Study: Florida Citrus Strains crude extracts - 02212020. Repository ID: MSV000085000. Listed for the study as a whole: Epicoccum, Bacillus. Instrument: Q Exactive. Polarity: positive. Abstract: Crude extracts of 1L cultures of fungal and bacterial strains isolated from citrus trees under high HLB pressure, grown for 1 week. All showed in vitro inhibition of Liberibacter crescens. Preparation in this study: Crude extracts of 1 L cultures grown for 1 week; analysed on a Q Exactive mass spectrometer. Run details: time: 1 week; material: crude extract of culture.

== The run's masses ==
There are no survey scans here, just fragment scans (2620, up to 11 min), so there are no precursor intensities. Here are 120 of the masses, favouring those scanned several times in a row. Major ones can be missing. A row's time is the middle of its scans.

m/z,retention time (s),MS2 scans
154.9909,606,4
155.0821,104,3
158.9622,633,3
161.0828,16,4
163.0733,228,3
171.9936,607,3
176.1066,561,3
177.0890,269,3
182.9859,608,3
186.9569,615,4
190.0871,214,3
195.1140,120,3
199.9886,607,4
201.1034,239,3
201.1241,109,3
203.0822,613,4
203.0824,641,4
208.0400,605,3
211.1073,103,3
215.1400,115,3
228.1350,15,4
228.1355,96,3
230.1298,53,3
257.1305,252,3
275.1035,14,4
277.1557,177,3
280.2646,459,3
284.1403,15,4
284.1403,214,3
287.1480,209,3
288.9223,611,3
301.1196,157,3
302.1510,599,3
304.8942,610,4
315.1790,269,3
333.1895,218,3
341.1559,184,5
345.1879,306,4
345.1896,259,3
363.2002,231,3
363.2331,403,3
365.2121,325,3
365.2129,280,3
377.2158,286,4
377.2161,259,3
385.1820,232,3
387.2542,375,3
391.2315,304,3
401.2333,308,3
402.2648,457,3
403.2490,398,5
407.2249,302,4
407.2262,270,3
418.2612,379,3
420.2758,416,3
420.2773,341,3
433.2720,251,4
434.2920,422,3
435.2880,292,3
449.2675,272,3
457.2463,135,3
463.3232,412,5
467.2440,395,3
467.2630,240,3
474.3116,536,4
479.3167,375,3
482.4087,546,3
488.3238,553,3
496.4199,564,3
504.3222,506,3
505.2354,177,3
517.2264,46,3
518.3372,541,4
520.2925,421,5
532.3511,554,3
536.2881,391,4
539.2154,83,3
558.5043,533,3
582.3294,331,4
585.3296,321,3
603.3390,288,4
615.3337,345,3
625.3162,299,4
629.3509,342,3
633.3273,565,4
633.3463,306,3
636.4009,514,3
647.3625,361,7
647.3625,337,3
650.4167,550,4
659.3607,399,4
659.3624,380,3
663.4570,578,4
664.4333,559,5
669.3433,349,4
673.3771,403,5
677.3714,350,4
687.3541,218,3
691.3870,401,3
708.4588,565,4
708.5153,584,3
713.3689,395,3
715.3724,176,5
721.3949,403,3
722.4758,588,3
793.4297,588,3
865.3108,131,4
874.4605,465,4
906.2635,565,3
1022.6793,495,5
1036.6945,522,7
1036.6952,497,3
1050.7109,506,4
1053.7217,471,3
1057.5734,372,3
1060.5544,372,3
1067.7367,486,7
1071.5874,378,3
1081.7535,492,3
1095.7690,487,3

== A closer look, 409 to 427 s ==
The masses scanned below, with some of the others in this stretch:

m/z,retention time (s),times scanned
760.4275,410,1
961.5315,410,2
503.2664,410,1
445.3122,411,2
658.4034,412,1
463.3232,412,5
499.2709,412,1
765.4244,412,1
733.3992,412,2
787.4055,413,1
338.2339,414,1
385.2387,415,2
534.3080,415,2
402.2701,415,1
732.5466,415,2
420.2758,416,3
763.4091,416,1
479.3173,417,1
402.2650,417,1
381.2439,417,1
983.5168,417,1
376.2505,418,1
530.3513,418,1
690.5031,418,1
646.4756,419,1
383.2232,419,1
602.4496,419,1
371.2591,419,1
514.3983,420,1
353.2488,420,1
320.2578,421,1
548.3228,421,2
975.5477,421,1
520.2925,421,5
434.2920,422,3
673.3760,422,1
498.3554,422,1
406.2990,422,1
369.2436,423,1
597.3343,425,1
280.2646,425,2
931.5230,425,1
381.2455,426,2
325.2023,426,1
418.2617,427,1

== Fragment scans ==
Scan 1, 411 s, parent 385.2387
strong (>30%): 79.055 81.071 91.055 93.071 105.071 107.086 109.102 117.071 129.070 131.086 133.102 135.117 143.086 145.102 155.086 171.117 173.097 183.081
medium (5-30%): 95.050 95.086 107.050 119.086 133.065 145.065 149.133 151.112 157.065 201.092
Composition C24H33O4+; not identified further.
Fragment ions:
  m/z 201.092 C13H13O2+
  m/z 183.081 C13H11O+
  m/z 173.097 C12H13O+
  m/z 171.117 C13H15+
  m/z 157.065 C11H9O+
  m/z 155.086 C12H11+
  m/z 151.112 C10H15O+
  m/z 149.133 C11H17+
  m/z 145.102 C11H13+
  m/z 145.065 C10H9O+
  m/z 143.086 C11H11+
  m/z 135.117 C10H15+
  m/z 133.102 C10H13+
  m/z 133.065 C9H9O+
  m/z 131.086 C10H11+
  m/z 129.070 C10H9+
  m/z 119.086 C9H11+
  m/z 117.071 C9H9+
  m/z 109.102 C8H13+
  m/z 107.086 C8H11+
  m/z 107.050 C7H7O+
  m/z 105.071 C8H9+
  m/z 95.086 C7H11+
  m/z 95.050 C6H7O+
  m/z 93.071 C7H9+
  m/z 91.055 C7H7+
  m/z 81.071 C6H9+
  m/z 79.055 C6H7+
Candidates for C24H34O5 [M+H-H2O]+, with the chance of each:
  0.18 macrolactin F, CC1CCCC=CCCC(=O)CC(O)CC=CC=CC(O)CC=CC=CC(=O)O1
  0.05 CCC1CCCC(O)C(C)C(=O)C=CC=CCC(O)CC=CC=CC=CC(=O)O1
  0.77 other

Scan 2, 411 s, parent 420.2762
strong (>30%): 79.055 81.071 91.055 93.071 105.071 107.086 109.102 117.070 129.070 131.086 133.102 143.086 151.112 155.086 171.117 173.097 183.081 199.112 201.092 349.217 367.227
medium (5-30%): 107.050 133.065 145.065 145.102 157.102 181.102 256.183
Composition C24H38NO5+; not identified further.
Fragment ions:
  m/z 367.227 C24H31O3+ loss of 2 H2O + NH3
  m/z 349.217 C24H29O2+
  m/z 256.183 C18H24O+•
  m/z 201.092 C13H13O2+
  m/z 199.112 C14H15O+
  m/z 183.081 C13H11O+
  m/z 181.102 C14H13+
  m/z 173.097 C12H13O+
  m/z 171.117 C13H15+
  m/z 157.102 C12H13+
  m/z 155.086 C12H11+
  m/z 151.112 C10H15O+
  m/z 145.102 C11H13+
  m/z 145.065 C10H9O+
  m/z 143.086 C11H11+
  m/z 133.102 C10H13+
  m/z 133.065 C9H9O+
  m/z 131.086 C10H11+
  m/z 129.070 C10H9+
  m/z 117.070 C9H9+
  m/z 109.102 C8H13+
  m/z 107.086 C8H11+
  m/z 107.050 C7H7O+
  m/z 105.071 C8H9+
  m/z 93.071 C7H9+
  m/z 91.055 C7H7+
  m/z 81.071 C6H9+
  m/z 79.055 C6H7+

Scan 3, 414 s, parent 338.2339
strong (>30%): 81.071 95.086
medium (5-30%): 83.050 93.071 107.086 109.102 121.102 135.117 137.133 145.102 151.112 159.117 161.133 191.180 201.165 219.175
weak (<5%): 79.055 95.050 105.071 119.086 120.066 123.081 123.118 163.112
Composition C19H32NO4+; not identified further.
Fragment ions:
  m/z 219.175 C15H23O+
  m/z 201.165 C15H21+
  m/z 191.180 C14H23+
  m/z 161.133 C12H17+
  m/z 159.117 C12H15+
  m/z 151.112 C10H15O+
  m/z 145.102 C11H13+
  m/z 137.133 C10H17+
  m/z 135.117 C10H15+
  m/z 123.118 C9H15+
  m/z 121.102 C9H13+
  m/z 119.086 C9H11+
  m/z 109.102 C8H13+
  m/z 107.086 C8H11+
  m/z 95.086 C7H11+
  m/z 93.071 C7H9+
  m/z 83.050 C5H7O+
  m/z 81.071 C6H9+
  m/z 79.055 C6H7+

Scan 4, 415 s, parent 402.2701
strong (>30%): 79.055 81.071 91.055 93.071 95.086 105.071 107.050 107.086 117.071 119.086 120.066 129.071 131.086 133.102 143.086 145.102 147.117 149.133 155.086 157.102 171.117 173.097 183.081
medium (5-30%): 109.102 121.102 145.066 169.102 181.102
Low-mass fragments fit 171.117 C13H15+, 169.102 C13H13+, 157.102 C12H13+, 155.086 C12H11+, 149.133 C11H17+, 147.117 C11H15+, 145.102 C11H13+, 143.086 C11H11+, 133.102 C10H13+, 131.086 C10H11+, 129.071 C10H9+, 121.102 C9H13+, 120.066 C4H10NO3+, 119.086 C9H11+, 117.071 C9H9+, 109.102 C8H13+, 107.086 C8H11+, 107.050 C7H7O+, 105.071 C8H9+, 95.086 C7H11+, 93.071 C7H9+, 91.055 C7H7+, 81.071 C6H9+, 79.055 C6H7+. Commonly read as 91.055 (benzyl or tropylium), though other structures fit. Formula candidates: C21H40NO4S+, score 0.45. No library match.

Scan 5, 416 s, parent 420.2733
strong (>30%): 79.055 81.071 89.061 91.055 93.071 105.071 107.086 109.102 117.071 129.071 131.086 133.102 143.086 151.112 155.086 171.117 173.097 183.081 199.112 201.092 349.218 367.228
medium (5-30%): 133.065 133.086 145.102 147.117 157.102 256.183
Low-mass fragments fit 171.117 C13H15+, 157.102 C12H13+, 155.086 C12H11+, 151.112 C10H15O+, 147.117 C11H15+, 145.102 C11H13+, 143.086 C11H11+, 133.102 C10H13+, 133.086 C6H13O3+, 131.086 C10H11+, 129.071 C10H9+, 117.071 C9H9+, 109.102 C8H13+, 107.086 C8H11+, 105.071 C8H9+, 93.071 C7H9+, 91.055 C7H7+, 89.061 C4H9O2+, 81.071 C6H9+, 79.055 C6H7+. Commonly read as 133.086 (polyethylene glycol unit), 91.055 (benzyl or tropylium), 89.061 (polyethylene glycol unit), though other structures fit. Formula: undetermined. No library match.

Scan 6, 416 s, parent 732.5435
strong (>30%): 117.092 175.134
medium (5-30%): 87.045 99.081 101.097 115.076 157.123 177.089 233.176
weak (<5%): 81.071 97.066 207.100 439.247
Low-mass fragments fit 157.123 C9H17O2+, 117.092 C6H13O2+, 115.076 C6H11O2+, 101.097 C6H13O+, 99.081 C6H11O+, 87.045 C4H7O2+. Formula: undetermined. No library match.

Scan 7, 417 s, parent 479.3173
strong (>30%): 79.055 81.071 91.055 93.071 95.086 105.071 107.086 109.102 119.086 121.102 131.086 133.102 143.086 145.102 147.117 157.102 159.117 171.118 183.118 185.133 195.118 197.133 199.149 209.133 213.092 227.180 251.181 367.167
Ion formula probably C31H43O4+.
Fragment ions:
  m/z 251.181 C19H23+
  m/z 227.180 C17H23+
  m/z 213.092 C14H13O2+
  m/z 209.133 C16H17+
  m/z 199.149 C15H19+
  m/z 197.133 C15H17+
  m/z 195.118 C15H15+
  m/z 185.133 C14H17+
  m/z 183.118 C14H15+
  m/z 171.118 C13H15+
  m/z 159.117 C12H15+
  m/z 157.102 C12H13+
  m/z 147.117 C11H15+
  m/z 145.102 C11H13+
  m/z 143.086 C11H11+
  m/z 133.102 C10H13+
  m/z 131.086 C10H11+
  m/z 121.102 C9H13+
  m/z 119.086 C9H11+
  m/z 109.102 C8H13+
  m/z 107.086 C8H11+
  m/z 105.071 C8H9+
  m/z 95.086 C7H11+
  m/z 93.071 C7H9+
  m/z 91.055 C7H7+
  m/z 81.071 C6H9+
  m/z 79.055 C6H7+

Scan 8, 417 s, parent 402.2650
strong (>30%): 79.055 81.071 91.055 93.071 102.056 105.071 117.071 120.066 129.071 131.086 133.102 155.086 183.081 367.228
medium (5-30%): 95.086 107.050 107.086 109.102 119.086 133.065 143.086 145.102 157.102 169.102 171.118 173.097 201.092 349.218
Composition C24H36NO4+; not identified further.
Fragment ions:
  m/z 367.228 C24H31O3+ loss of H2O + NH3
  m/z 349.218 C24H29O2+ loss of 2 H2O + NH3
  m/z 201.092 C13H13O2+
  m/z 183.081 C13H11O+
  m/z 173.097 C12H13O+
  m/z 171.118 C13H15+
  m/z 169.102 C13H13+
  m/z 157.102 C12H13+
  m/z 155.086 C12H11+
  m/z 145.102 C11H13+
  m/z 143.086 C11H11+
  m/z 133.102 C10H13+
  m/z 133.065 C9H9O+
  m/z 131.086 C10H11+
  m/z 129.071 C10H9+
  m/z 119.086 C9H11+
  m/z 117.071 C9H9+
  m/z 109.102 C8H13+
  m/z 107.086 C8H11+
  m/z 107.050 C7H7O+
  m/z 105.071 C8H9+
  m/z 95.086 C7H11+
  m/z 93.071 C7H9+
  m/z 91.055 C7H7+
  m/z 81.071 C6H9+
  m/z 79.055 C6H7+

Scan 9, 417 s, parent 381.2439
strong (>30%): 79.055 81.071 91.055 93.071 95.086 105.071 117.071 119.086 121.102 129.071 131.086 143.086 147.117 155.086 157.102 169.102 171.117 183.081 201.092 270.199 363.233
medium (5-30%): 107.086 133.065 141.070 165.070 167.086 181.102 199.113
Composition C25H33O3+; not identified further.
Fragment ions:
  m/z 363.233 C25H31O2+ loss of H2O
  m/z 270.199 C19H26O+•
  m/z 201.092 C13H13O2+
  m/z 199.113 C14H15O+
  m/z 183.081 C13H11O+
  m/z 181.102 C14H13+
  m/z 171.117 C13H15+
  m/z 169.102 C13H13+
  m/z 167.086 C13H11+
  m/z 165.070 C13H9+
  m/z 157.102 C12H13+
  m/z 155.086 C12H11+
  m/z 147.117 C11H15+
  m/z 143.086 C11H11+
  m/z 141.070 C11H9+
  m/z 133.065 C9H9O+
  m/z 131.086 C10H11+
  m/z 129.071 C10H9+
  m/z 121.102 C9H13+
  m/z 119.086 C9H11+
  m/z 117.071 C9H9+
  m/z 107.086 C8H11+
  m/z 105.071 C8H9+
  m/z 95.086 C7H11+
  m/z 93.071 C7H9+
  m/z 91.055 C7H7+
  m/z 81.071 C6H9+
  m/z 79.055 C6H7+

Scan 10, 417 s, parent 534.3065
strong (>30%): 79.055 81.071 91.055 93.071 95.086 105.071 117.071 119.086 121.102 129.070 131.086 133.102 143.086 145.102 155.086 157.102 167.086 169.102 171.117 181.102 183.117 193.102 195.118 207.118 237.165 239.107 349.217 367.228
Ion C29H44NO8+, likely [M+NH4]+ of C29H40O8; structure open. This scan alone may not settle the call.
Fragment ions:
  m/z 367.228 C24H31O3+
  m/z 239.107 C16H15O2+
  m/z 237.165 C18H21+
  m/z 207.118 C16H15+
  m/z 195.118 C15H15+
  m/z 193.102 C15H13+
  m/z 183.117 C14H15+
  m/z 181.102 C14H13+
  m/z 171.117 C13H15+
  m/z 169.102 C13H13+
  m/z 167.086 C13H11+
  m/z 157.102 C12H13+
  m/z 155.086 C12H11+
  m/z 145.102 C11H13+
  m/z 143.086 C11H11+
  m/z 133.102 C10H13+
  m/z 131.086 C10H11+
  m/z 129.070 C10H9+
  m/z 121.102 C9H13+
  m/z 119.086 C9H11+
  m/z 117.071 C9H9+
  m/z 105.071 C8H9+
  m/z 95.086 C7H11+
  m/z 93.071 C7H9+
  m/z 91.055 C7H7+
  m/z 81.071 C6H9+
  m/z 79.055 C6H7+

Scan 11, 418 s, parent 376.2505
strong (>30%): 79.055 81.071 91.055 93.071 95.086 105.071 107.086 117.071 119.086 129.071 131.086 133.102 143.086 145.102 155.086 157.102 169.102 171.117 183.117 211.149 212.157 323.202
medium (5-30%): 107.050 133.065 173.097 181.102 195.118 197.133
Composition C22H34NO4+; not identified further.
Fragment ions:
  m/z 323.202 C22H27O2+ loss of 2 H2O + NH3
  m/z 212.157 C16H20+•
  m/z 211.149 C16H19+
  m/z 197.133 C15H17+
  m/z 195.118 C15H15+
  m/z 183.117 C14H15+
  m/z 181.102 C14H13+
  m/z 173.097 C12H13O+
  m/z 171.117 C13H15+
  m/z 169.102 C13H13+
  m/z 157.102 C12H13+
  m/z 155.086 C12H11+
  m/z 145.102 C11H13+
  m/z 143.086 C11H11+
  m/z 133.102 C10H13+
  m/z 133.065 C9H9O+
  m/z 131.086 C10H11+
  m/z 129.071 C10H9+
  m/z 119.086 C9H11+
  m/z 117.071 C9H9+
  m/z 107.086 C8H11+
  m/z 107.050 C7H7O+
  m/z 105.071 C8H9+
  m/z 95.086 C7H11+
  m/z 93.071 C7H9+
  m/z 91.055 C7H7+
  m/z 81.071 C6H9+
  m/z 79.055 C6H7+

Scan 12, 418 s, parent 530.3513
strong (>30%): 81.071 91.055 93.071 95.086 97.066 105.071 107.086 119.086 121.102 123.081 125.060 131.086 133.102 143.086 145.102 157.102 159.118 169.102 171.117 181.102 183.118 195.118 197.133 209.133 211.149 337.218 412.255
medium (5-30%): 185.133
Level 4: C31H44O6 | [M+NH4]+.
Fragment ions:
  m/z 337.218 C23H29O2+
  m/z 211.149 C16H19+
  m/z 209.133 C16H17+
  m/z 197.133 C15H17+
  m/z 195.118 C15H15+
  m/z 185.133 C14H17+
  m/z 183.118 C14H15+
  m/z 181.102 C14H13+
  m/z 171.117 C13H15+
  m/z 169.102 C13H13+
  m/z 159.118 C12H15+
  m/z 157.102 C12H13+
  m/z 145.102 C11H13+
  m/z 143.086 C11H11+
  m/z 133.102 C10H13+
  m/z 131.086 C10H11+
  m/z 125.060 C7H9O2+
  m/z 123.081 C8H11O+
  m/z 121.102 C9H13+
  m/z 119.086 C9H11+
  m/z 107.086 C8H11+
  m/z 105.071 C8H9+
  m/z 97.066 C6H9O+
  m/z 95.086 C7H11+
  m/z 93.071 C7H9+
  m/z 91.055 C7H7+
  m/z 81.071 C6H9+

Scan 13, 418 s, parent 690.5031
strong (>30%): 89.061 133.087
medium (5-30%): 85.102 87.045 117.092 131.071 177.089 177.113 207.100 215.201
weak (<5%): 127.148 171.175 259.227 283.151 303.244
Ion C33H72NO13+, likely [M+NH4]+ of C33H68O13; structure open. Class: Organooxygen compounds.
Fragment ions:
  m/z 259.227 C15H31O3+
  m/z 215.201 C13H27O2+
  m/z 177.113 C8H17O4+
  m/z 133.087 C6H13O3+
  m/z 131.071 C6H11O3+
  m/z 117.092 C6H13O2+
  m/z 89.061 C4H9O2+
  m/z 87.045 C4H7O2+
  m/z 85.102 C6H13+
Candidates for C33H68O13 [M+NH4]+, with the chance of each:
  0.53 CCCCCCCCCOCCOCCOCCOCCOCCOCCOCCOCCOCCOCCOCCOCCO
  0.47 other

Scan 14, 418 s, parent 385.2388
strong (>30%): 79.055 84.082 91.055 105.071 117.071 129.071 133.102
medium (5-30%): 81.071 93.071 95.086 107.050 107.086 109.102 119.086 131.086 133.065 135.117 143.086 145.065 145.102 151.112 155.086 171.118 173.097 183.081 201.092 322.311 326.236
Low-mass fragments fit 171.118 C13H15+, 155.086 C12H11+, 151.112 C10H15O+, 145.102 C11H13+, 143.086 C11H11+, 135.117 C10H15+, 133.102 C10H13+, 131.086 C10H11+, 129.071 C10H9+, 119.086 C9H11+, 117.071 C9H9+, 109.102 C8H13+, 107.086 C8H11+, 107.050 C7H7O+, 105.071 C8H9+, 95.086 C7H11+, 93.071 C7H9+, 91.055 C7H7+, 84.082 C5H10N+, 81.071 C6H9+, 79.055 C6H7+. Commonly read as 91.055 (benzyl or tropylium), 84.082 (lysine or pipecolate immonium), though other structures fit. Formula: undetermined. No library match.

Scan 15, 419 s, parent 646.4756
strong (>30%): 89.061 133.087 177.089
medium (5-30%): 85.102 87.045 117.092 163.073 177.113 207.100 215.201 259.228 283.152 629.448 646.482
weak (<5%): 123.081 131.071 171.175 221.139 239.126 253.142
Ion C31H68NO12+, likely [M+NH4]+ of C31H64O12; structure open.
Fragment ions:
  m/z 646.482 C31H68NO12+ (precursor)
  m/z 629.448 C31H65O12+ loss of NH3
  m/z 259.228 C15H31O3+
  m/z 215.201 C13H27O2+
  m/z 177.113 C8H17O4+
  m/z 133.087 C6H13O3+
  m/z 117.092 C6H13O2+
  m/z 89.061 C4H9O2+
  m/z 87.045 C4H7O2+
  m/z 85.102 C6H13+
Candidates for C31H64O12 [M+NH4]+, with the chance of each:
  0.36 CCCCCCCCCOCCOCCOCCOCCOCCOCCOCCOCCOCCOCCOCCO
  0.64 other

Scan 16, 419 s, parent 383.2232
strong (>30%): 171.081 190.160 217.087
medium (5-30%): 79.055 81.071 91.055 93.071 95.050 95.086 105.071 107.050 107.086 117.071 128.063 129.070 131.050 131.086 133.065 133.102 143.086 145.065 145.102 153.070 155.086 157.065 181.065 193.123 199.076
Composition C24H31O4+; not identified further.
Fragment ions:
  m/z 217.087 C13H13O3+
  m/z 199.076 C13H11O2+
  m/z 193.123 C12H17O2+
  m/z 181.065 C13H9O+
  m/z 171.081 C12H11O+
  m/z 157.065 C11H9O+
  m/z 155.086 C12H11+
  m/z 153.070 C12H9+
  m/z 145.102 C11H13+
  m/z 145.065 C10H9O+
  m/z 143.086 C11H11+
  m/z 133.102 C10H13+
  m/z 133.065 C9H9O+
  m/z 131.086 C10H11+
  m/z 131.050 C9H7O+
  m/z 129.070 C10H9+
  m/z 128.063 C10H8+•
  m/z 117.071 C9H9+
  m/z 107.086 C8H11+
  m/z 107.050 C7H7O+
  m/z 105.071 C8H9+
  m/z 95.086 C7H11+
  m/z 95.050 C6H7O+
  m/z 93.071 C7H9+
  m/z 91.055 C7H7+
  m/z 81.071 C6H9+
  m/z 79.055 C6H7+

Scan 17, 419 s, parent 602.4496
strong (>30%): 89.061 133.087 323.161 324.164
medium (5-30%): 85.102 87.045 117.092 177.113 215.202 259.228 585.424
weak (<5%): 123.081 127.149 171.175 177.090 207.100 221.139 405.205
Ion C29H64NO11+, likely [M+NH4]+ of C29H60O11; structure open. Class: Organooxygen compounds.
Fragment ions:
  m/z 585.424 C29H61O11+ loss of NH3
  m/z 259.228 C15H31O3+
  m/z 215.202 C13H27O2+
  m/z 177.113 C8H17O4+
  m/z 133.087 C6H13O3+
  m/z 117.092 C6H13O2+
  m/z 89.061 C4H9O2+
  m/z 87.045 C4H7O2+
  m/z 85.102 C6H13+
Candidates for C29H60O11 [M+NH4]+, with the chance of each:
  0.49 CCCCCCCCCOCCOCCOCCOCCOCCOCCOCCOCCOCCOCCO
  0.51 other

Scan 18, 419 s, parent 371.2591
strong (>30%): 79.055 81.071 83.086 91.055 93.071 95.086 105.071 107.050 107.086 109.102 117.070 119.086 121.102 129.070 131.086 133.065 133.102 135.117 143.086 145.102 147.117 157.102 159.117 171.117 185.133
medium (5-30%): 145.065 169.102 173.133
Composition C24H35O3+; not identified further.
Fragment ions:
  m/z 185.133 C14H17+
  m/z 173.133 C13H17+
  m/z 171.117 C13H15+
  m/z 169.102 C13H13+
  m/z 159.117 C12H15+
  m/z 157.102 C12H13+
  m/z 147.117 C11H15+
  m/z 145.102 C11H13+
  m/z 145.065 C10H9O+
  m/z 143.086 C11H11+
  m/z 135.117 C10H15+
  m/z 133.102 C10H13+
  m/z 133.065 C9H9O+
  m/z 131.086 C10H11+
  m/z 129.070 C10H9+
  m/z 121.102 C9H13+
  m/z 119.086 C9H11+
  m/z 117.070 C9H9+
  m/z 109.102 C8H13+
  m/z 107.086 C8H11+
  m/z 107.050 C7H7O+
  m/z 105.071 C8H9+
  m/z 95.086 C7H11+
  m/z 93.071 C7H9+
  m/z 91.055 C7H7+
  m/z 83.086 C6H11+
  m/z 81.071 C6H9+
  m/z 79.055 C6H7+

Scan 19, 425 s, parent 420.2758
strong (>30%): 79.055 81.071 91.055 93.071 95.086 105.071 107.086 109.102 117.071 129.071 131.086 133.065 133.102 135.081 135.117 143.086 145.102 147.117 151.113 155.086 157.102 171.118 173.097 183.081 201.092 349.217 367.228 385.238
Composition C24H38NO5+; not identified further.
Fragment ions:
  m/z 385.238 C24H33O4+ loss of H2O + NH3
  m/z 367.228 C24H31O3+ loss of 2 H2O + NH3
  m/z 349.217 C24H29O2+
  m/z 201.092 C13H13O2+
  m/z 183.081 C13H11O+
  m/z 173.097 C12H13O+
  m/z 171.118 C13H15+
  m/z 157.102 C12H13+
  m/z 155.086 C12H11+
  m/z 151.113 C10H15O+
  m/z 147.117 C11H15+
  m/z 145.102 C11H13+
  m/z 143.086 C11H11+
  m/z 135.117 C10H15+
  m/z 135.081 C9H11O+
  m/z 133.102 C10H13+
  m/z 133.065 C9H9O+
  m/z 131.086 C10H11+
  m/z 129.071 C10H9+
  m/z 117.071 C9H9+
  m/z 109.102 C8H13+
  m/z 107.086 C8H11+
  m/z 105.071 C8H9+
  m/z 95.086 C7H11+
  m/z 93.071 C7H9+
  m/z 91.055 C7H7+
  m/z 81.071 C6H9+
  m/z 79.055 C6H7+

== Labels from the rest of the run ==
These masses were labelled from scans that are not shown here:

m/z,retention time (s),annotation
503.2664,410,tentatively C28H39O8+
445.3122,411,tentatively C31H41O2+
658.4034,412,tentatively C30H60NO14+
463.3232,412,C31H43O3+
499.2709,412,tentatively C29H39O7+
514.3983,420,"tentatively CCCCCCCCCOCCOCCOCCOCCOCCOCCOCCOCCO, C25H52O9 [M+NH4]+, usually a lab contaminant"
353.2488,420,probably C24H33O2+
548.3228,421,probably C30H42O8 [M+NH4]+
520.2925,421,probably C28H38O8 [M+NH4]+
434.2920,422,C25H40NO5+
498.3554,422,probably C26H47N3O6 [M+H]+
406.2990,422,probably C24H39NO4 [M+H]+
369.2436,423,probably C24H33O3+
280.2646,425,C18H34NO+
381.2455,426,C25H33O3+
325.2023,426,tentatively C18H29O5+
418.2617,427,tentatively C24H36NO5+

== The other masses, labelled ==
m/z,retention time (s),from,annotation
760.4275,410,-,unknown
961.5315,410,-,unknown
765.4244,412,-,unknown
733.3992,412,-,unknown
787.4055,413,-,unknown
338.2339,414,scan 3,C19H32NO4+
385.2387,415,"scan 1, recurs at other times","C24H33O4+ (perhaps background, or a peak's tail)"
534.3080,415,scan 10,probably C29H40O8 [M+NH4]+
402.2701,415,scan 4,unknown
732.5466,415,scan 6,unknown
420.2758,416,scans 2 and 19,C24H38NO5+
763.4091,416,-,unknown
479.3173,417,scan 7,tentatively C31H43O4+
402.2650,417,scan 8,C24H36NO4+
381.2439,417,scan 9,C25H33O3+
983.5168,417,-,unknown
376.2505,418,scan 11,C22H34NO4+
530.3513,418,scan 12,probably C31H44O6 [M+NH4]+
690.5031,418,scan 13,probably C33H68O13 [M+NH4]+
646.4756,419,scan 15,probably C31H64O12 [M+NH4]+
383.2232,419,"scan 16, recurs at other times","C24H31O4+ (perhaps background, or a peak's tail)"
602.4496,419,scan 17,probably C29H60O11 [M+NH4]+
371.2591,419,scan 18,C24H35O3+
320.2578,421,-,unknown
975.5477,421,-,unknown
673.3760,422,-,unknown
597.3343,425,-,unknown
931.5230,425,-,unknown